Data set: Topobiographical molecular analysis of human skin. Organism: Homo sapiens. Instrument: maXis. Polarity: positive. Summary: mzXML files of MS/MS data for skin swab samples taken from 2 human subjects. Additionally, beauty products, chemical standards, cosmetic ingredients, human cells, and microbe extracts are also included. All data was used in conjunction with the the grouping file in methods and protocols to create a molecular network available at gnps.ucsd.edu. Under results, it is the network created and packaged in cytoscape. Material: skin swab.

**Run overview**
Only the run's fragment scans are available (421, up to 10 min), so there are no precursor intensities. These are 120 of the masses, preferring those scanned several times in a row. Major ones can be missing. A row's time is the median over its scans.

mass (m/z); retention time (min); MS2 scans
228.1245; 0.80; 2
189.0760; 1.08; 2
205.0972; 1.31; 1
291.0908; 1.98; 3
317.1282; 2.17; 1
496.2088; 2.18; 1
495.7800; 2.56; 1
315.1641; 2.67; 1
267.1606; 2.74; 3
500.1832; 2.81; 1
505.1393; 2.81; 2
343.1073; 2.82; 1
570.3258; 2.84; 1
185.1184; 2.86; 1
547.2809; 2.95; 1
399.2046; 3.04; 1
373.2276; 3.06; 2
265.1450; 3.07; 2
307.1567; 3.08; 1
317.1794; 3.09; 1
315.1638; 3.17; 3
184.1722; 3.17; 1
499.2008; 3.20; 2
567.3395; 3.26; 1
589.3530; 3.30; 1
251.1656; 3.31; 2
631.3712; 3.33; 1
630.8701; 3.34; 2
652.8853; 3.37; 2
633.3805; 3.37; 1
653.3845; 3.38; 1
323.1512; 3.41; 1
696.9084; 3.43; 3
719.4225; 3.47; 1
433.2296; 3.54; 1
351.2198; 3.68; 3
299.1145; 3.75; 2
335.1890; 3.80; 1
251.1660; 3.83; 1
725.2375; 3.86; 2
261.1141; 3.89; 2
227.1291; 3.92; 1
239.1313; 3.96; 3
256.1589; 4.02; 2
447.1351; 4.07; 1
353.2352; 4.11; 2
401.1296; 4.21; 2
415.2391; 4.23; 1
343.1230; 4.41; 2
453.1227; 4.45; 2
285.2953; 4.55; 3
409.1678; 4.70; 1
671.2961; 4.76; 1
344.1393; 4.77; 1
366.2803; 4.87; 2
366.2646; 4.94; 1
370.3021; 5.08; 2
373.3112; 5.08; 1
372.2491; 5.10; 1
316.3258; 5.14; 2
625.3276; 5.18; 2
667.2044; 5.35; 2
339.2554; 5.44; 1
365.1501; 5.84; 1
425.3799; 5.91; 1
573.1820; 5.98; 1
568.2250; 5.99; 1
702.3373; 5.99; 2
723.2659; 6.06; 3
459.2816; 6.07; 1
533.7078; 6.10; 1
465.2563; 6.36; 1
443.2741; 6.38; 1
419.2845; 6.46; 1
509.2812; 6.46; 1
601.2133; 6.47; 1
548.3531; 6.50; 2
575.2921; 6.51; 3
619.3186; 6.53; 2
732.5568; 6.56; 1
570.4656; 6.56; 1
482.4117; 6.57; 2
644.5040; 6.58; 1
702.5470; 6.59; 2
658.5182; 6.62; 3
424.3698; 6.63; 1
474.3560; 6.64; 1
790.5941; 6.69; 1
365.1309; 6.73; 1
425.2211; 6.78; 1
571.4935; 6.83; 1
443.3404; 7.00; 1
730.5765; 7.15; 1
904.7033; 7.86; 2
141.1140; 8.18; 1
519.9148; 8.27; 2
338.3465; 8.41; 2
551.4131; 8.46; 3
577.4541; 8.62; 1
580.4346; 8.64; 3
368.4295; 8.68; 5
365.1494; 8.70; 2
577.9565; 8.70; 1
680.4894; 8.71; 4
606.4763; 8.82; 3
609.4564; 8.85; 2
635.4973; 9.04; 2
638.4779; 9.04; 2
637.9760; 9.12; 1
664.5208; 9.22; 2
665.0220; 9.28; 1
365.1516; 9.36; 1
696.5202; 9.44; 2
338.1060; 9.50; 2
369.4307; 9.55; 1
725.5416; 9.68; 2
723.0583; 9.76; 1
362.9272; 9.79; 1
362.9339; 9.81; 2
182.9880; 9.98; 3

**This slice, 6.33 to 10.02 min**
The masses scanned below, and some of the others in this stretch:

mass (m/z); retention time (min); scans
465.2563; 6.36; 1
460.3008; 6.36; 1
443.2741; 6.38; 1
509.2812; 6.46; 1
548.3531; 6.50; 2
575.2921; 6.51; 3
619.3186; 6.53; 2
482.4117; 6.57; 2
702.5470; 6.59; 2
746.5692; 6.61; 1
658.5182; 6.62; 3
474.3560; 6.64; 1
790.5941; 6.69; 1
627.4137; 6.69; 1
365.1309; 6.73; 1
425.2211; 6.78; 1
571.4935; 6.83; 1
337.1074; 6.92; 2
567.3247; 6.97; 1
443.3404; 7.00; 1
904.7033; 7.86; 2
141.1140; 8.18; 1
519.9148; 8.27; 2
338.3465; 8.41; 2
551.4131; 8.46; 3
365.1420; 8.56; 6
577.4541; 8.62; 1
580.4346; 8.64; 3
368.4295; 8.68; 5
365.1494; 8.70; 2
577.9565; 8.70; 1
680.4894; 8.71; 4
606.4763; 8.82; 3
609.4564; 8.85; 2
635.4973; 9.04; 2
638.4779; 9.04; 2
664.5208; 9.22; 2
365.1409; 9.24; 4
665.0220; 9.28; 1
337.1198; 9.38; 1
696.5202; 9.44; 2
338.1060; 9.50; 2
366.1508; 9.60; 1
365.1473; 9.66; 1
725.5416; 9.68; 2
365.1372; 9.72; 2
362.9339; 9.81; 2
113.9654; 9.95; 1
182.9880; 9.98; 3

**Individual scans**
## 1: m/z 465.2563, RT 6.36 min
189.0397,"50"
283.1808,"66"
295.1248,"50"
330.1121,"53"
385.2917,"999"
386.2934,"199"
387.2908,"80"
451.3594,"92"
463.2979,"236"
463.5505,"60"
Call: Tentatively CCCCCCCCCCCCOCCOCCOCCOCCOP(=O)(O)O or a related isomer (C20H43O8P, [M+Na]+). Another ion of the same compound would help confirm this.
Fragment ions: 295.1248 = C10H25NaO6P+ | 385.2917 = C20H42NaO5+

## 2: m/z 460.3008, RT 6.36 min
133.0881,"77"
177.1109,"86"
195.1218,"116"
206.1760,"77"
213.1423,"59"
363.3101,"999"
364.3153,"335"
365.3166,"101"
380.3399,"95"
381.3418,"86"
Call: Comes out with scan 1, and together they fit one molecule, C20H43O8P, as [M+Na]+ there and [M+NH4]+ here. That would make the ion C20H47NO8P+.
Fragment ions: 177.1109 = C8H17O4+ | 195.1218 = C8H19O5+ | 206.1760 = C10H24NO3+ | 363.3101 = C20H43O5+

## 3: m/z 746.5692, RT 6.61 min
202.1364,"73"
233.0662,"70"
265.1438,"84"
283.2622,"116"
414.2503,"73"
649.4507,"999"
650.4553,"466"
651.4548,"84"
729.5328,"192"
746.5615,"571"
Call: Best ion formula, uncertain: C37H80NO13+. A better scan would help confirm this.

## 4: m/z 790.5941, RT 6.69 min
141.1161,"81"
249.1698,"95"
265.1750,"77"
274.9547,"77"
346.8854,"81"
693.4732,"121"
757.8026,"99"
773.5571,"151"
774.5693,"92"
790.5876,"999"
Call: Best ion formula, uncertain: C39H84NO14+. A better scan would help confirm this.

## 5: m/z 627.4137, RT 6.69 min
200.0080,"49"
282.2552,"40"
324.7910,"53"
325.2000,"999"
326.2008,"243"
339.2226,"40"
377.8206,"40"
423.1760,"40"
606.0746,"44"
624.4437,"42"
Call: Likely formula C16H30O5 ([2M+Na]+, ion C32H60NaO10+). Another ion of the same compound would help confirm this.

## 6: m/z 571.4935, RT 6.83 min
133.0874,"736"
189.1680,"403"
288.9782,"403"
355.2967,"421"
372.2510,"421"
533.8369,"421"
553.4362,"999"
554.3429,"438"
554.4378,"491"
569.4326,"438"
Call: Best ion formula, uncertain: C32H68NaO6+. Another ion of the same compound would help confirm this.

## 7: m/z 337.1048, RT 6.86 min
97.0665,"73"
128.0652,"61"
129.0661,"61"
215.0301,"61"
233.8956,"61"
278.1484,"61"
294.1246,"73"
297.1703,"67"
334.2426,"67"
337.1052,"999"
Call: Ion formula C18H18NaO5+; adduct and structure open. Another ion of the same compound would help confirm this.

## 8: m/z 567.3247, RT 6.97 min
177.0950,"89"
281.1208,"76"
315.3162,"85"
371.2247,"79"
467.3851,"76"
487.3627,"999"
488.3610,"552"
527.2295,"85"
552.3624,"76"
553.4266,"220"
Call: Tentatively CCCCCCCCCCCCCOCCOCCOCCOCCOCCOCCOS(=O)(=O)O or a related isomer (C25H52O10S, [M+Na]+). Likely class: Organic sulfuric acids and derivatives.
Fragment ions: 177.0950 = C8H17O2S+ | 487.3627 = C25H52NaO7+

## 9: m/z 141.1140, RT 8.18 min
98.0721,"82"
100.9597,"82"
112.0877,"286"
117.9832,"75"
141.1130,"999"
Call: Tentatively Methenamine, C1N2CN3CN1CN(C2)C3 or a related isomer (C6H12N4, [M+H]+).
Candidates for C6H12N4 [M+H]+, with the chance of each: Methenamine, C1N2CN3CN1CN(C2)C3: 44% | 1,3,5,7-tetrazatricyclo[5.1.1.13,5]decane, C1N2CN1CN1CN(C1)C2: 21% | 1,3,5-triazatricyclo[3.3.1.03,7]nonan-7-amine, NC12CN3CN(CN1C3)C2: 7% | none of these: 28%
Fragment ions: 98.0721 = C4H8N3+ | 112.0877 = C5H10N3+ | 141.1130 = C6H13N4+ (precursor)

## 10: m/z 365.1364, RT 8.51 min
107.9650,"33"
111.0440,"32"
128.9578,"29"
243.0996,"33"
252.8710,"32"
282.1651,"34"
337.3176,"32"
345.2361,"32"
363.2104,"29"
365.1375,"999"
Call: Ion formula C20H22NaO5+; adduct and structure open. Another ion of the same compound would help confirm this.

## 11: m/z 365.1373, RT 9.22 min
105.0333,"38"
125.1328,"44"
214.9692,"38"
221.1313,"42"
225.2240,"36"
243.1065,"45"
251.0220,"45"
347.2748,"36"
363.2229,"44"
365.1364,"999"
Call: Ion formula C20H22NaO5+; adduct and structure open. Another ion of the same compound would help confirm this.

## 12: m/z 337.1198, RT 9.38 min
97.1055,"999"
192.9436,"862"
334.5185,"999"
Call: Best ion formula, uncertain: C16H23ClNaO4+. Another ion of the same compound would help confirm this.

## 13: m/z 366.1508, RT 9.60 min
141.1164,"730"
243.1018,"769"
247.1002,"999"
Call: Best ion formula, uncertain: C16H25NNaO7+. Another ion of the same compound would help confirm this.
Fragment ions: 243.1018 = C15H15O3+

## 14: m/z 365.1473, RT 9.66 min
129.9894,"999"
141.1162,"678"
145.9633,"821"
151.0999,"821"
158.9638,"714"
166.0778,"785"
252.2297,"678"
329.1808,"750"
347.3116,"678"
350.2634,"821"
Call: Best ion formula, uncertain: C19H22N2NaO4+. Another ion of the same compound would help confirm this.

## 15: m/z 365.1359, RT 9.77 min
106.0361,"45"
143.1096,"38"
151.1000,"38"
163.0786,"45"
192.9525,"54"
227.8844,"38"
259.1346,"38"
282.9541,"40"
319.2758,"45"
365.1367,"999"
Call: Ion formula C20H22NaO5+; adduct and structure open. Another ion of the same compound would help confirm this.

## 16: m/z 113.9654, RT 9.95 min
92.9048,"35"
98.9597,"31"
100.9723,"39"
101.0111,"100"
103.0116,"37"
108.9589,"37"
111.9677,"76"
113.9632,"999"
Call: Likely inorganic or metal-containing ion.

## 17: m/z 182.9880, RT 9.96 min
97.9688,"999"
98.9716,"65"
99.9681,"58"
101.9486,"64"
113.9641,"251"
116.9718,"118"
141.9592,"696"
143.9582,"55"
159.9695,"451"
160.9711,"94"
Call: Likely inorganic or metal-containing ion.

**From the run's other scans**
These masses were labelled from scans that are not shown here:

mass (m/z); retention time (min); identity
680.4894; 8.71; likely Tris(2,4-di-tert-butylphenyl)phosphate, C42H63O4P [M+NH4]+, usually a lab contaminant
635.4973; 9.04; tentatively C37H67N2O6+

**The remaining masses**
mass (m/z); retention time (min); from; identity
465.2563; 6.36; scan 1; tentatively CCCCCCCCCCCCOCCOCCOCCOCCOP(=O)(O)O or an isomer, C20H43O8P [M+Na]+, usually a lab contaminant
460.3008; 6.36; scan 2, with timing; probably [M+NH4]+ of the molecule that gives 465.2563 (tentatively CCCCCCCCCCCCOCCOCCOCCOCCOP(=O)(O)O or an isomer), usually a lab contaminant
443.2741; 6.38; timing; probably [M+H]+ of the molecule that gives 465.2563 (tentatively CCCCCCCCCCCCOCCOCCOCCOCCOP(=O)(O)O or an isomer), usually a lab contaminant
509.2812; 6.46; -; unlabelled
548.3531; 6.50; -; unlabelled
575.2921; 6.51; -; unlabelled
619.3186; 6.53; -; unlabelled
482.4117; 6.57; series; probably an ethoxylated polymer, one of a series 44.026 Da apart in neutral mass
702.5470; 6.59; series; probably an ethoxylated polymer, one of a series 44.026 Da apart in neutral mass
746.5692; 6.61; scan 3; tentatively C37H80NO13+, in a PEG-type series, so probably a contaminant
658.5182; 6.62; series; probably an ethoxylated polymer, one of a series 44.026 Da apart in neutral mass
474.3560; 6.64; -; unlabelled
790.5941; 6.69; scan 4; tentatively C39H84NO14+, in a PEG-type series, so probably a contaminant
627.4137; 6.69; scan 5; probably C16H30O5 [2M+Na]+
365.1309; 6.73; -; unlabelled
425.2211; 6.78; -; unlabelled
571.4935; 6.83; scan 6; tentatively C32H68NaO6+
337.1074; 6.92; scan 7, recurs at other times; probably C18H18NaO5+ (perhaps background, or a peak's tail)
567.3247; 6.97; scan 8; tentatively CCCCCCCCCCCCCOCCOCCOCCOCCOCCOCCOS(=O)(=O)O or an isomer, C25H52O10S [M+Na]+, usually a lab contaminant
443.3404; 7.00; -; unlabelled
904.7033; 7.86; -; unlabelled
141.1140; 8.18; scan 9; tentatively Methenamine or an isomer, C6H12N4 [M+H]+, usually a lab contaminant
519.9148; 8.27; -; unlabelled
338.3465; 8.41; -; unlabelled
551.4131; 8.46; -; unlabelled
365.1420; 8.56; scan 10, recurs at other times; probably C20H22NaO5+ (perhaps background, or a peak's tail)
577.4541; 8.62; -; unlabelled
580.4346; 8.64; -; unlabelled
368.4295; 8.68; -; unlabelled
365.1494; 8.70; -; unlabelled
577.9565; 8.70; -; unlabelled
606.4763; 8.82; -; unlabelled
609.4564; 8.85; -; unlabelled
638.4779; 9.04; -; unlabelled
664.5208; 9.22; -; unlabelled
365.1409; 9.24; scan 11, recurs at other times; probably C20H22NaO5+ (perhaps background, or a peak's tail)
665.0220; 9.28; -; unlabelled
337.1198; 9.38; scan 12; tentatively C16H23ClNaO4+
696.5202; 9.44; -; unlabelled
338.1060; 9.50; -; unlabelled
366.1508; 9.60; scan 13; tentatively C16H25NNaO7+
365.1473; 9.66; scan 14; tentatively C19H22N2NaO4+
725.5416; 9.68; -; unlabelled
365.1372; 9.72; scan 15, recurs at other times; probably C20H22NaO5+ (perhaps background, or a peak's tail)
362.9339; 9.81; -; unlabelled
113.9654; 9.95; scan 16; probably an inorganic or metal-containing ion
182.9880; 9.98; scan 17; probably an inorganic or metal-containing ion

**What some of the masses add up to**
- At 6.36 min, 3 masses probably come from one molecule, tentatively CCCCCCCCCCCCOCCOCCOCCOCCOP(=O)(O)O or an isomer (C20H43O8P), usually a lab contaminant: 465.2563 [M+Na]+, 443.2741 [M+H]+ and 460.3008 [M+NH4]+.